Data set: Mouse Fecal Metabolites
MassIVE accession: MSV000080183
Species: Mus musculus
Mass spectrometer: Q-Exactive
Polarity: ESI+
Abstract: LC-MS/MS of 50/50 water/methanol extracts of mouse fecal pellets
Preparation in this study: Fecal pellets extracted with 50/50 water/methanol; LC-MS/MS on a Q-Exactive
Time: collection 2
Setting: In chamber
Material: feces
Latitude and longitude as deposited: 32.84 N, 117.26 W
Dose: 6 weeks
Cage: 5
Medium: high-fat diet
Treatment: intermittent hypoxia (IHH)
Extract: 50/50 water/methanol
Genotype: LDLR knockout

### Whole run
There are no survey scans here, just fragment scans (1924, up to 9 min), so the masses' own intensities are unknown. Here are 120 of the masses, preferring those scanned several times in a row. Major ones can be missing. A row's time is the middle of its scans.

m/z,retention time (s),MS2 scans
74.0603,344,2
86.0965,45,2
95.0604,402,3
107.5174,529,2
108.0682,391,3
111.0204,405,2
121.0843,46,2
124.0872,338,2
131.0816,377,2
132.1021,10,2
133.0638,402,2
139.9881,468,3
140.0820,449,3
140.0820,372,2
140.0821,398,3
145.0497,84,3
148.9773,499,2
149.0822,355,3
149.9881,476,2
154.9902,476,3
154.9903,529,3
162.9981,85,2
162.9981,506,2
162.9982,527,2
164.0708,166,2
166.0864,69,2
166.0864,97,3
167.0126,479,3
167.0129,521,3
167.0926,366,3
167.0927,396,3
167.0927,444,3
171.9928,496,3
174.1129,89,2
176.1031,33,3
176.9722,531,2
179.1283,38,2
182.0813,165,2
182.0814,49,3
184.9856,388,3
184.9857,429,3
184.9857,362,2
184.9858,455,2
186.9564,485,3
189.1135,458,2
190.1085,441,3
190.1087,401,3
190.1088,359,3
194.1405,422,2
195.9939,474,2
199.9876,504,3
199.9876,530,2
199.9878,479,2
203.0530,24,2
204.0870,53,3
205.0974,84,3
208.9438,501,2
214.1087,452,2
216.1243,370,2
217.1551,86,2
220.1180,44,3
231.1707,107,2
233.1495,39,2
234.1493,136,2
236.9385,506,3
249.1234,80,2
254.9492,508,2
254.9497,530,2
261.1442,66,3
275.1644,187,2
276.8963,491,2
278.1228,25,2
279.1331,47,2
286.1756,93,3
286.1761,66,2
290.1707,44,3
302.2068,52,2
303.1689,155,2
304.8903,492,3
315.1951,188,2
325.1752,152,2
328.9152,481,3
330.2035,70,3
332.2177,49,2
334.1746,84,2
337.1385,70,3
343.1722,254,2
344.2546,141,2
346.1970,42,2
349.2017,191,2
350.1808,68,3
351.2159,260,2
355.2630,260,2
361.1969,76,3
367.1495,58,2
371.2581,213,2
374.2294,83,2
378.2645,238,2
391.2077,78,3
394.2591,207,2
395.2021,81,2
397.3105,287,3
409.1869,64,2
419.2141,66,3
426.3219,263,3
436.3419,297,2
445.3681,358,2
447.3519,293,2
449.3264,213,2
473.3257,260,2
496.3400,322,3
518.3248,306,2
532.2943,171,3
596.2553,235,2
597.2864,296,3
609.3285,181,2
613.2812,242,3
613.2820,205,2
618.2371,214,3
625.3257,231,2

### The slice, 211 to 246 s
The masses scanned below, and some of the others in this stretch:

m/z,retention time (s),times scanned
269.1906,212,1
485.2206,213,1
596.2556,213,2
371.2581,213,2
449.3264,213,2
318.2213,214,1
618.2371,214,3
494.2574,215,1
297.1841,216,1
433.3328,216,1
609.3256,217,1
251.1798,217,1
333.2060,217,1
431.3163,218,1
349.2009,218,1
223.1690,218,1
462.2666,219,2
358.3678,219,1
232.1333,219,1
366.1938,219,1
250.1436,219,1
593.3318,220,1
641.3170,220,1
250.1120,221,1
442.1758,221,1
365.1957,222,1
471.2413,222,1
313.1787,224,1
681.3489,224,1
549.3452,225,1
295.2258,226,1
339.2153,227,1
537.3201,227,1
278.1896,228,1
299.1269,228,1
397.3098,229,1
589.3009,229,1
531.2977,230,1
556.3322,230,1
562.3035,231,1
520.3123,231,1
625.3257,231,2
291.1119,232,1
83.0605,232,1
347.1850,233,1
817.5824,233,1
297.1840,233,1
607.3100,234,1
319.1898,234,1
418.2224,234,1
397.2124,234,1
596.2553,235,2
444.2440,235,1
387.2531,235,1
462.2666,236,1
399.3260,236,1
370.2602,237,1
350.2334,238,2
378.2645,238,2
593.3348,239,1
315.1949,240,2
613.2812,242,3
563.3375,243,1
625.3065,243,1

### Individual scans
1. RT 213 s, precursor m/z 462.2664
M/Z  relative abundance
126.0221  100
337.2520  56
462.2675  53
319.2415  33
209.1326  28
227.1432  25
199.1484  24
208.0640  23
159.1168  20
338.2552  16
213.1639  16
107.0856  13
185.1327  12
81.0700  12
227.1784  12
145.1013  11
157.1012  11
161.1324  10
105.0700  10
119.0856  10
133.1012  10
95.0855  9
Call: Tentative composition C26H40NO4S+. Confidence 0.64.
Peak assignments:
- m/z 462.2675 C26H40NO4S+ precursor
- m/z 337.2520 C24H33O+
- m/z 319.2415 C24H31+
- m/z 227.1784 C17H23+
- m/z 227.1432 C16H19O+
- m/z 213.1639 C16H21+
- m/z 209.1326 C16H17+
- m/z 208.0640 C7H14NO4S+
- m/z 199.1484 C15H19+
- m/z 185.1327 C14H17+
- m/z 161.1324 C12H17+
- m/z 159.1168 C12H15+
- m/z 157.1012 C12H13+
- m/z 145.1013 C11H13+
- m/z 133.1012 C10H13+
- m/z 126.0221 C2H8NO3S+
- m/z 119.0856 C9H11+
- m/z 107.0856 C8H11+
- m/z 105.0700 C8H9+
- m/z 95.0855 C7H11+
- m/z 81.0700 C6H9+

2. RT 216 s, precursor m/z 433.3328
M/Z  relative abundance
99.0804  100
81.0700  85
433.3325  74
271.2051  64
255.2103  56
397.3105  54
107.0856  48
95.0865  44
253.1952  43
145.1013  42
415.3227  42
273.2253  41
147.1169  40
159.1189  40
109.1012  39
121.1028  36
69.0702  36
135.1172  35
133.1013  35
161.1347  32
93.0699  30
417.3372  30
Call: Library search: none. Formula: undetermined. Precursor loses H2O to 415.3227, 2 H2O to 397.3105. Fragments with one fitting formula: 147.1169 C11H15+, 145.1013 C11H13+, 135.1172 C10H15+, 133.1013 C10H13+, 109.1012 C8H13+, 107.0856 C8H11+, 95.0865 C7H11+, 93.0699 C7H9+, 81.0700 C6H9+, 69.0702 C5H9+.

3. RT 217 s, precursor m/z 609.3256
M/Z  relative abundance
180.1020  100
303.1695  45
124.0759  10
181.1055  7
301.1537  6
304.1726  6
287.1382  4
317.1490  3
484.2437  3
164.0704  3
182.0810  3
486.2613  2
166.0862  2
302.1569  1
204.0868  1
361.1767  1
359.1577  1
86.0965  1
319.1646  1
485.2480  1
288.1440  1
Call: Tentative composition C33H45N4O7+. Confidence 0.87. Likely class: Tetrapyrroles and derivatives.
Peak assignments:
- m/z 303.1695 C17H23N2O3+
- m/z 301.1537 C17H21N2O3+
- m/z 180.1020 C10H14NO2+
- m/z 124.0759 C7H10NO+

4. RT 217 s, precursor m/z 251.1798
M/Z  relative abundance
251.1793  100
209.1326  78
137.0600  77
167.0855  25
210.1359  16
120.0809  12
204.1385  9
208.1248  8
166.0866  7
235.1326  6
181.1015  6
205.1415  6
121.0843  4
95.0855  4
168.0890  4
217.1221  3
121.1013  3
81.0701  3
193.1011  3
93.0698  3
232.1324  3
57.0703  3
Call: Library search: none. Formula: undetermined. Precursor loses C3H6 to 209.1326.

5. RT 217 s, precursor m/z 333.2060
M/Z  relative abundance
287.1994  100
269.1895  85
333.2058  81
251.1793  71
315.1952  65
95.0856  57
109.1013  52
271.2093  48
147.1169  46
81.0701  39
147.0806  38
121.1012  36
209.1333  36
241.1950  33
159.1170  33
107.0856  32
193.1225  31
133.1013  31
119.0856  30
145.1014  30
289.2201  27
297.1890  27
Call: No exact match. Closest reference: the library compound, C=CC1(C)CC(O)C2(CCC3C(C)(C(=O)O)CCCC3(C)C2=O)C1 ([M+H]+ 335.2217), shifted by -2.0157 (-H2). (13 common, 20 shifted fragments) Likely C20H28O4, observed as [M+H]+. Treat the relationship as a lead only.
Peak assignments:
- m/z 333.2058 C20H29O4+ precursor
- m/z 315.1952 C20H27O3+
- m/z 287.1994 C19H27O2+
- m/z 269.1895 C19H25O+
- m/z 251.1793 C19H23+
- m/z 241.1950 C18H25+
- m/z 193.1225 C12H17O2+
- m/z 159.1170 C12H15+
- m/z 147.1169 C11H15+
- m/z 145.1014 C11H13+
- m/z 133.1013 C10H13+
- m/z 121.1012 C9H13+
- m/z 119.0856 C9H11+
- m/z 109.1013 C8H13+
- m/z 107.0856 C8H11+

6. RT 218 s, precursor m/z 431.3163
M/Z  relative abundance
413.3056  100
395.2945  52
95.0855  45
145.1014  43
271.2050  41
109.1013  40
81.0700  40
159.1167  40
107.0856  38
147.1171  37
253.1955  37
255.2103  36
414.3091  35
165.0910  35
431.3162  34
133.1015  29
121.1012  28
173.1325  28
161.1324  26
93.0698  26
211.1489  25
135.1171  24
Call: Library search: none. Formula: undetermined. Precursor loses H2O to 413.3056, 2 H2O to 395.2945. Fragments with one fitting formula: 173.1325 C13H17+, 161.1324 C12H17+, 159.1167 C12H15+, 147.1171 C11H15+, 145.1014 C11H13+, 135.1171 C10H15+, 133.1015 C10H13+, 121.1012 C9H13+, 109.1013 C8H13+, 107.0856 C8H11+, 95.0855 C7H11+, 93.0698 C7H9+, 81.0700 C6H9+.

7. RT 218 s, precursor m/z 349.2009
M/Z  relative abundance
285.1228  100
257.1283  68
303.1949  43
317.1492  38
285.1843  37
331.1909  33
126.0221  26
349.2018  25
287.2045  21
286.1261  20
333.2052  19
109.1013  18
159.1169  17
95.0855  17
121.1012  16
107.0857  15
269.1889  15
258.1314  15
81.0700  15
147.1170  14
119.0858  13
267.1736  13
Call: C20H29O5+; most likely C20H28O5 as [M+H]+. No structure assigned.

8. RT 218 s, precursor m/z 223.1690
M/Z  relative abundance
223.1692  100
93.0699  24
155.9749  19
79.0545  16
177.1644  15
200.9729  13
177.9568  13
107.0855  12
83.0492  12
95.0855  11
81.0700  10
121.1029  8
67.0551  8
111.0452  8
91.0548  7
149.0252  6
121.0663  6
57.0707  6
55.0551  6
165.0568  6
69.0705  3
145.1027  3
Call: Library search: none. Formula: undetermined. Precursor loses CH2O2 to 177.1644. Fragments with one fitting formula: 107.0855 C8H11+, 95.0855 C7H11+, 93.0699 C7H9+, 91.0548 C7H7+, 81.0700 C6H9+, 79.0545 C6H7+, 69.0705 C5H9+, 67.0551 C5H7+, 57.0707 C4H9+, 55.0551 C4H7+. Possible markers: 91.0548 (benzyl or tropylium).

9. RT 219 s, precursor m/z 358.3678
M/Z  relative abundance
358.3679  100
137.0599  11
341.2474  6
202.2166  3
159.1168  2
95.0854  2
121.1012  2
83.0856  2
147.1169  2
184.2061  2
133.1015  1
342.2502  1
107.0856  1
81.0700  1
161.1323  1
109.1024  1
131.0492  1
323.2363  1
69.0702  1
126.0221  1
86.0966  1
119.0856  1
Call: Tentative composition C22H48NO2+. This scan alone may not settle the call.

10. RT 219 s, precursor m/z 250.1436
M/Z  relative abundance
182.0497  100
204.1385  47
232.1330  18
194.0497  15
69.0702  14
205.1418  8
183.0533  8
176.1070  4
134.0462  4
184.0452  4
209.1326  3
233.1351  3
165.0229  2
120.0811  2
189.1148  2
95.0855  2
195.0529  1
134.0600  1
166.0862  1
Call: The ion is C14H20NO3+.

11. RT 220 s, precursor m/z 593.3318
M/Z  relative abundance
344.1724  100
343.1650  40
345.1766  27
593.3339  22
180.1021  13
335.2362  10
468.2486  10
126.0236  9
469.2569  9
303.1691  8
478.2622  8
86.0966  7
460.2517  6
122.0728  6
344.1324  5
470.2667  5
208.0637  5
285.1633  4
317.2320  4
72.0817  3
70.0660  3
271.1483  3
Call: C33H45N4O6+; most likely C33H44N4O6 as [M+H]+. No structure assigned. Confidence 0.71.
Candidates for C33H44N4O6 [M+H]+, with the chance of each:
- CCC1=C(C)C(Cc2[nH]c(C=C3N=C(CC4NC(=O)C(C)C4CC)C(C)=C3CCC(=O)O)c(CCC(=O)O)c2C)NC1=O (in silico) (0.16)
- other (0.84)
Peak assignments:
- m/z 593.3339 C33H45N4O6+ precursor
- m/z 469.2569 C28H37O6+
- m/z 468.2486 C26H34N3O5+
- m/z 344.1724 C19H24N2O4+•
- m/z 343.1650 C19H23N2O4+
- m/z 335.2362 C24H31O+
- m/z 303.1691 C17H23N2O3+
- m/z 285.1633 C22H21+
- m/z 180.1021 C10H14NO2+
- m/z 86.0966 C5H12N+

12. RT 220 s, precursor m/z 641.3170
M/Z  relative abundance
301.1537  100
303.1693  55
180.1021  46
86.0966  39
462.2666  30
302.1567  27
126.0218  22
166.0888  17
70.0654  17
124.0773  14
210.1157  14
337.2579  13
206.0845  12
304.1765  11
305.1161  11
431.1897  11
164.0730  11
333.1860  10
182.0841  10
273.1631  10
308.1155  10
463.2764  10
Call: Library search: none. Formula: undetermined. Fragments with one fitting formula: 86.0966 C5H12N+, 70.0654 C4H8N+. Possible markers: 86.0966 (leucine or isoleucine immonium), 70.0654 (proline immonium).

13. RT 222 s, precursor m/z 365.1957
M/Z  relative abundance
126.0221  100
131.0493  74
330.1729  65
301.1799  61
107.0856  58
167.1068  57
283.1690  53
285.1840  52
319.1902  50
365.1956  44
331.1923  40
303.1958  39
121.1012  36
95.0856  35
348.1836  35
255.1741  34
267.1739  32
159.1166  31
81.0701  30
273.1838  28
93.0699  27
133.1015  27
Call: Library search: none. Formula: undetermined. Precursor loses CH2O2 to 319.1902, CH2O2 + H2O to 301.1799. Fragments with one fitting formula: 159.1166 C12H15+, 133.1015 C10H13+, 121.1012 C9H13+, 107.0856 C8H11+, 95.0856 C7H11+, 93.0699 C7H9+, 81.0701 C6H9+.

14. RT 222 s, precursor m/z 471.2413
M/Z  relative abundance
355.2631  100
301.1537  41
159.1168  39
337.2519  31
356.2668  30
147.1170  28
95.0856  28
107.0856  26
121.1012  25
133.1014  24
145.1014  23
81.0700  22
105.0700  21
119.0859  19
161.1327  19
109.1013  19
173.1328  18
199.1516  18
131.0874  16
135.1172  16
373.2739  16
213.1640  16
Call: Tentative composition C24H39O7S+. Confidence 0.74. Likely class: Steroids and steroid derivatives.
Peak assignments:
- m/z 373.2739 C24H37O3+
- m/z 213.1640 C16H21+
- m/z 199.1516 C12H23S+
- m/z 173.1328 C13H17+
- m/z 161.1327 C12H17+
- m/z 159.1168 C12H15+
- m/z 147.1170 C11H15+
- m/z 145.1014 C11H13+
- m/z 135.1172 C10H15+
- m/z 133.1014 C10H13+
- m/z 121.1012 C9H13+
- m/z 119.0859 C9H11+
- m/z 109.1013 C8H13+
- m/z 107.0856 C8H11+
- m/z 105.0700 C8H9+
- m/z 95.0856 C7H11+
- m/z 81.0700 C6H9+

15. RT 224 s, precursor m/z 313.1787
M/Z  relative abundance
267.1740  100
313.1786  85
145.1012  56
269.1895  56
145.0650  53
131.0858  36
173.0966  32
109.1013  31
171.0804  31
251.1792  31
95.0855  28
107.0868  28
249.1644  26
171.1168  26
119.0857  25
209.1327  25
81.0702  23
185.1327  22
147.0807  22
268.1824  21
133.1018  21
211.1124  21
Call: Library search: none. Formula: undetermined. Precursor loses CO2 to 269.1895, CH2O2 to 267.1740, CH2O2 + H2O to 249.1644. Fragments with one fitting formula: 171.1168 C13H15+, 145.1012 C11H13+, 133.1018 C10H13+, 131.0858 C10H11+, 119.0857 C9H11+, 109.1013 C8H13+, 95.0855 C7H11+, 81.0702 C6H9+.

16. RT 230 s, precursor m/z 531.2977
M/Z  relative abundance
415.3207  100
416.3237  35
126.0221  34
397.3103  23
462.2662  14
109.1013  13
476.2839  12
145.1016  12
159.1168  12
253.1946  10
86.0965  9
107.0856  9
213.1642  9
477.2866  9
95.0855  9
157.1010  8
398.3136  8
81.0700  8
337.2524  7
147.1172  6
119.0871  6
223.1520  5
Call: C27H47O8S+; most likely C27H46O8S as [M+H]+. No structure assigned.

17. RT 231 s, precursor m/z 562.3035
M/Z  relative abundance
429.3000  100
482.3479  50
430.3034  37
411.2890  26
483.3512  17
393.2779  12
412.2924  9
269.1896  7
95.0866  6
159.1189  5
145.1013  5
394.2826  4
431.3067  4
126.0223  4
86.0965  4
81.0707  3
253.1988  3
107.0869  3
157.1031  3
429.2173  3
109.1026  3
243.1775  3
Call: Tentative composition C27H48NO9S+. This scan alone may not settle the call.

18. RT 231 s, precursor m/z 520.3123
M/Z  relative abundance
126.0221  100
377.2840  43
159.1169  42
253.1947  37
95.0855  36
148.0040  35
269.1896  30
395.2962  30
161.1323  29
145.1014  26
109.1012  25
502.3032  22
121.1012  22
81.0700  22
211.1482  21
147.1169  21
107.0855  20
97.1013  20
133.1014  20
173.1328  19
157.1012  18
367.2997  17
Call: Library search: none. Ranked ion formulas (unconfirmed): C29H46NO5S+, score 0.19. Precursor loses H2O to 502.3032. Fragments with one fitting formula: 173.1328 C13H17+, 161.1323 C12H17+, 159.1169 C12H15+, 157.1012 C12H13+, 147.1169 C11H15+, 145.1014 C11H13+, 133.1014 C10H13+, 121.1012 C9H13+, 109.1012 C8H13+, 107.0855 C8H11+, 97.1013 C7H13+, 95.0855 C7H11+, 81.0700 C6H9+.

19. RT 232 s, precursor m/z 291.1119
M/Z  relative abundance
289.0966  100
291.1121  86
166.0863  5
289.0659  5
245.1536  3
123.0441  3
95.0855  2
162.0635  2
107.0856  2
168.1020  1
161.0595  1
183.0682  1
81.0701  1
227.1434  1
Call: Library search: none. Ranked ion formulas (unconfirmed): C18H15N2O2+, score 0.57. Top candidate: [M+H]+ of C18H14N2O2.

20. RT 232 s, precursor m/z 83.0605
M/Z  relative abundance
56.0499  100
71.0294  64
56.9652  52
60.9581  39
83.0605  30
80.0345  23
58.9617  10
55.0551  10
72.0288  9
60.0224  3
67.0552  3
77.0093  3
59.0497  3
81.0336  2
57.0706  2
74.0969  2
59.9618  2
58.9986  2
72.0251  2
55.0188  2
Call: The ion is C4H7N2+. This scan alone may not settle the call. Much of the strong signal is not assigned to this ion.

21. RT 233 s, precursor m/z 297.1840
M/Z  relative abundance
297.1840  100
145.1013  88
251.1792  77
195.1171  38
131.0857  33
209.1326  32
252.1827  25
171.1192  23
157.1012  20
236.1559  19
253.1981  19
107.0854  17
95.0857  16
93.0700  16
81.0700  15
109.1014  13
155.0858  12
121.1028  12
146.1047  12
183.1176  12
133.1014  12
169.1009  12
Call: The ion is C18H26NaO2+. This ion alone may not settle the call. Confidence 0.97.
Peak assignments:
- m/z 297.1840 C18H26NaO2+ precursor
- m/z 209.1326 C16H17+
- m/z 195.1171 C15H15+
- m/z 183.1176 C14H15+
- m/z 169.1009 C13H13+
- m/z 157.1012 C12H13+
- m/z 155.0858 C12H11+
- m/z 145.1013 C11H13+
- m/z 133.1014 C10H13+
- m/z 131.0857 C10H11+
- m/z 109.1014 C8H13+
- m/z 107.0854 C8H11+
- m/z 95.0857 C7H11+
- m/z 93.0700 C7H9+
- m/z 81.0700 C6H9+

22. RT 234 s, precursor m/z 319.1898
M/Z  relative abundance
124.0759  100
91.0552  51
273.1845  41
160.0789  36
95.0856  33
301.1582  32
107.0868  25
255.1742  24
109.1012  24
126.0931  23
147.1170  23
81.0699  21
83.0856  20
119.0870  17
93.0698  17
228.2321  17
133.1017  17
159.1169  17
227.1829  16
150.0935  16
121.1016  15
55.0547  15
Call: The ion is C19H27O4+.

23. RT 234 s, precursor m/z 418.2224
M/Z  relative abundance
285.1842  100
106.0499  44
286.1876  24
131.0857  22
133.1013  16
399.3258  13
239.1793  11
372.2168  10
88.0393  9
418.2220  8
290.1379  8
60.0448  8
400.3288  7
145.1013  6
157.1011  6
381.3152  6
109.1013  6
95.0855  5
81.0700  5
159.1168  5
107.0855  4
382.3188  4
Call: Tentative composition C23H32NO6+. Confidence 0.80.
Peak assignments:
- m/z 418.2220 C23H32NO6+ precursor
- m/z 372.2168 C22H30NO4+
- m/z 290.1379 C16H20NO4+
- m/z 285.1842 C19H25O2+
- m/z 239.1793 C18H23+
- m/z 159.1168 C12H15+
- m/z 157.1011 C12H13+
- m/z 145.1013 C11H13+
- m/z 133.1013 C10H13+
- m/z 131.0857 C10H11+
- m/z 109.1013 C8H13+
- m/z 107.0855 C8H11+
- m/z 106.0499 C3H8NO3+
- m/z 95.0855 C7H11+
- m/z 88.0393 C3H6NO2+
- m/z 81.0700 C6H9+
- m/z 60.0448 C2H6NO+

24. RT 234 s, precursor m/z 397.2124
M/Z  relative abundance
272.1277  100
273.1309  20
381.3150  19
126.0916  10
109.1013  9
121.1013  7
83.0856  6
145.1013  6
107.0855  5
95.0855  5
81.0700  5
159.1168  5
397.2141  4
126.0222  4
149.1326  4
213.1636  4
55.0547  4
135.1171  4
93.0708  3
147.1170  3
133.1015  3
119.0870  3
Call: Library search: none. Ranked ion formulas (unconfirmed): C23H29N2O4+, score 0.29. Fragments with one fitting formula: 159.1168 C12H15+, 145.1013 C11H13+, 121.1013 C9H13+, 109.1013 C8H13+, 107.0855 C8H11+, 95.0855 C7H11+, 83.0856 C6H11+, 81.0700 C6H9+.

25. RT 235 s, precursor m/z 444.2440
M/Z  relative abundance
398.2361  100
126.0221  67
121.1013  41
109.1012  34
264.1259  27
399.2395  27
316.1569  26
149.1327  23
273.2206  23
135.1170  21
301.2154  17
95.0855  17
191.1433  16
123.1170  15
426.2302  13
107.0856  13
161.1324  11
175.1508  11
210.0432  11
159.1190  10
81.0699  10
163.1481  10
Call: C22H38NO6S+; most likely C22H37NO6S as [M+H]+. No structure assigned. Confidence 0.86. Likely class: Prenol lipids.
Peak assignments:
- m/z 426.2302 C22H36NO5S+
- m/z 398.2361 C21H36NO4S+
- m/z 316.1569 C15H26NO4S+
- m/z 301.2154 C20H29O2+
- m/z 273.2206 C19H29O+
- m/z 264.1259 C11H22NO4S+
- m/z 210.0432 C6H12NO5S+
- m/z 191.1433 C13H19O+
- m/z 175.1508 C10H23S+
- m/z 163.1481 C12H19+
- m/z 161.1324 C12H17+
- m/z 149.1327 C11H17+
- m/z 135.1170 C10H15+
- m/z 126.0221 C2H8NO3S+
- m/z 123.1170 C9H15+
- m/z 121.1013 C9H13+
- m/z 109.1012 C8H13+
- m/z 107.0856 C8H11+
- m/z 95.0855 C7H11+
- m/z 81.0699 C6H9+

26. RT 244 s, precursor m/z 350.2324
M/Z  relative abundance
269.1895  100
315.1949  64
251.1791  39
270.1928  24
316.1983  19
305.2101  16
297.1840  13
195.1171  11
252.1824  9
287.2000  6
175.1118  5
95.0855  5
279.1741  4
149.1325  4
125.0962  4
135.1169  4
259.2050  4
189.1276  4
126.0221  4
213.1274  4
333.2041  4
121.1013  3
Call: [M+NH4]+ of C20H28O4; a weak lead is CC(C)(O)c1ccc2c(c1)C(O)CC1C(C)(C(=O)O)CCCC21C or something close to it. Confidence 0.65.
Candidates for C20H28O4 [M+NH4]+, with the chance of each:
- CC(C)(O)c1ccc2c(c1)C(O)CC1C(C)(C(=O)O)CCCC21C (0.28)
- CC(CO)c1ccc2c(c1)C(O)CC1C(C)(C(=O)O)CCCC21C (0.12)
- 1beta,7beta-Dihydroxydehydroabietic acid, CC(C)c1ccc2c(c1)C(O)CC1C(C)(C(=O)O)CCC(O)C21C (0.05)
- CC(C)(O)c1ccc2c(c1)CCC1C(C)(C(=O)O)CCC(O)C21C (0.03)
- CC(O)(CO)c1ccc2c(c1)CCC1C(C)(C(=O)O)CCCC21C (0.03)
- other (0.49)
Peak assignments:
- m/z 315.1949 C20H27O3+
- m/z 305.2101 C19H29O3+
- m/z 297.1840 C20H25O2+
- m/z 287.2000 C19H27O2+
- m/z 279.1741 C20H23O+
- m/z 269.1895 C19H25O+
- m/z 251.1791 C19H23+
- m/z 175.1118 C12H15O+
- m/z 149.1325 C11H17+
- m/z 135.1169 C10H15+
- m/z 125.0962 C8H13O+
- m/z 95.0855 C7H11+

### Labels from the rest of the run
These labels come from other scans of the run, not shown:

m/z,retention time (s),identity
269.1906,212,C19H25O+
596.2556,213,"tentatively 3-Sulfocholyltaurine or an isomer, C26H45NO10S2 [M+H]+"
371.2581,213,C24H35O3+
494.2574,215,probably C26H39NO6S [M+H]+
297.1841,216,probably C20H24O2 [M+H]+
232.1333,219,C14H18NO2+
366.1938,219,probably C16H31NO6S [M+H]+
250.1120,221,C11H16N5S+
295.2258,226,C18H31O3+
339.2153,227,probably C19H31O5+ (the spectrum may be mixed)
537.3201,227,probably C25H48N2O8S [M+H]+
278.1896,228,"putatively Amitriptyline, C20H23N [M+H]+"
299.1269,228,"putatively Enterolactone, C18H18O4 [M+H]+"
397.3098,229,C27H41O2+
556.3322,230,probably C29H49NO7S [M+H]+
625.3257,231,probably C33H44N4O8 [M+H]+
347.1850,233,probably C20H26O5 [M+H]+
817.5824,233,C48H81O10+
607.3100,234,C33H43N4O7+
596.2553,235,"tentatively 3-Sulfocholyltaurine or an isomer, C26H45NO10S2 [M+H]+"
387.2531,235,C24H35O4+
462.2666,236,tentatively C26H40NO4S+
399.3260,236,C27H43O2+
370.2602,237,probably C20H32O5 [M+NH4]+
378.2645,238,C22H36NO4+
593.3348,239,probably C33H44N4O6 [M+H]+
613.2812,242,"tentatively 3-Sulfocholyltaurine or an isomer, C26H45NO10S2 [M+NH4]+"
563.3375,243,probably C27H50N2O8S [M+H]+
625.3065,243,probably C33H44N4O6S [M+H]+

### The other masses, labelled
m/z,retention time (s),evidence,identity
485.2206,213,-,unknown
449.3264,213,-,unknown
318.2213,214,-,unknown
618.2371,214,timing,probably [M+Na]+ of the molecule that gives 596.2556 (tentatively 3-Sulfocholyltaurine or an isomer)
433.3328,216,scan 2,unknown
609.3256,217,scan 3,tentatively C33H45N4O7+
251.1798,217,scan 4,unknown
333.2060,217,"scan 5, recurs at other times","probably C20H28O4 [M+H]+ (perhaps background, or a peak's tail)"
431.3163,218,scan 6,unknown
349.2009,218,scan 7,probably C20H28O5 [M+H]+
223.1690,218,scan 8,unknown
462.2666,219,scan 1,tentatively C26H40NO4S+
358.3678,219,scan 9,tentatively C22H48NO2+
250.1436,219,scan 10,probably C14H20NO3+
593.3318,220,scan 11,probably C33H44N4O6 [M+H]+
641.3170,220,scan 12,unknown
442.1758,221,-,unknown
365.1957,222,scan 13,unknown
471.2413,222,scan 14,tentatively C24H39O7S+
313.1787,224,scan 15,unknown
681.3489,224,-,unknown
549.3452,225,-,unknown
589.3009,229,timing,probably [M+H-2H2O]+ of the molecule that gives 625.3257 (C33H44N4O8)
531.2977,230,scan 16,probably C27H46O8S [M+H]+
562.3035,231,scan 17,tentatively C27H48NO9S+
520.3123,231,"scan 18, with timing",probably [M+H-2H2O]+ of the molecule that gives 556.3322 (C29H49NO7S)
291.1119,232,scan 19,unknown
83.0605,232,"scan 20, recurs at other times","probably C4H7N2+ (the spectrum may be mixed) (perhaps background, or a peak's tail)"
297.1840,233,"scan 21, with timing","probably C18H26NaO2+, though it may just be [M+H-2H2O]+ of the molecule that gives 350.2334 (C20H28O4)"
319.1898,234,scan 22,probably C19H27O4+
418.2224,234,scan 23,tentatively C23H32NO6+
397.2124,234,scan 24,unknown
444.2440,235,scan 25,probably C22H37NO6S [M+H]+
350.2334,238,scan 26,"tentatively CC(C)(O)c1ccc2c(c1)C(O)CC1C(C)(C(=O)O)CCCC21C or an isomer, C20H28O4 [M+NH4]+"
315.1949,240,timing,probably [M+H-H2O]+ of the molecule that gives 350.2334 (C20H28O4)

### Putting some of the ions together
- At 213 s, 2 masses probably come from one molecule, tentatively 3-Sulfocholyltaurine or an isomer (C26H45NO10S2): 596.2556 [M+H]+ and 618.2371 [M+Na]+.
- At 230 s, 2 masses probably come from one molecule, C29H49NO7S: 556.3322 [M+H]+ and 520.3123 [M+H-2H2O]+.
- At 231 s, 2 masses probably come from one molecule, C33H44N4O8: 625.3257 [M+H]+ and 589.3009 [M+H-2H2O]+.
- At 238 s, 2 masses probably come from one molecule, tentatively CC(C)(O)c1ccc2c(c1)C(O)CC1C(C)(C(=O)O)CCCC21C or an isomer (C20H28O4): 350.2334 [M+NH4]+ and 315.1949 [M+H-H2O]+.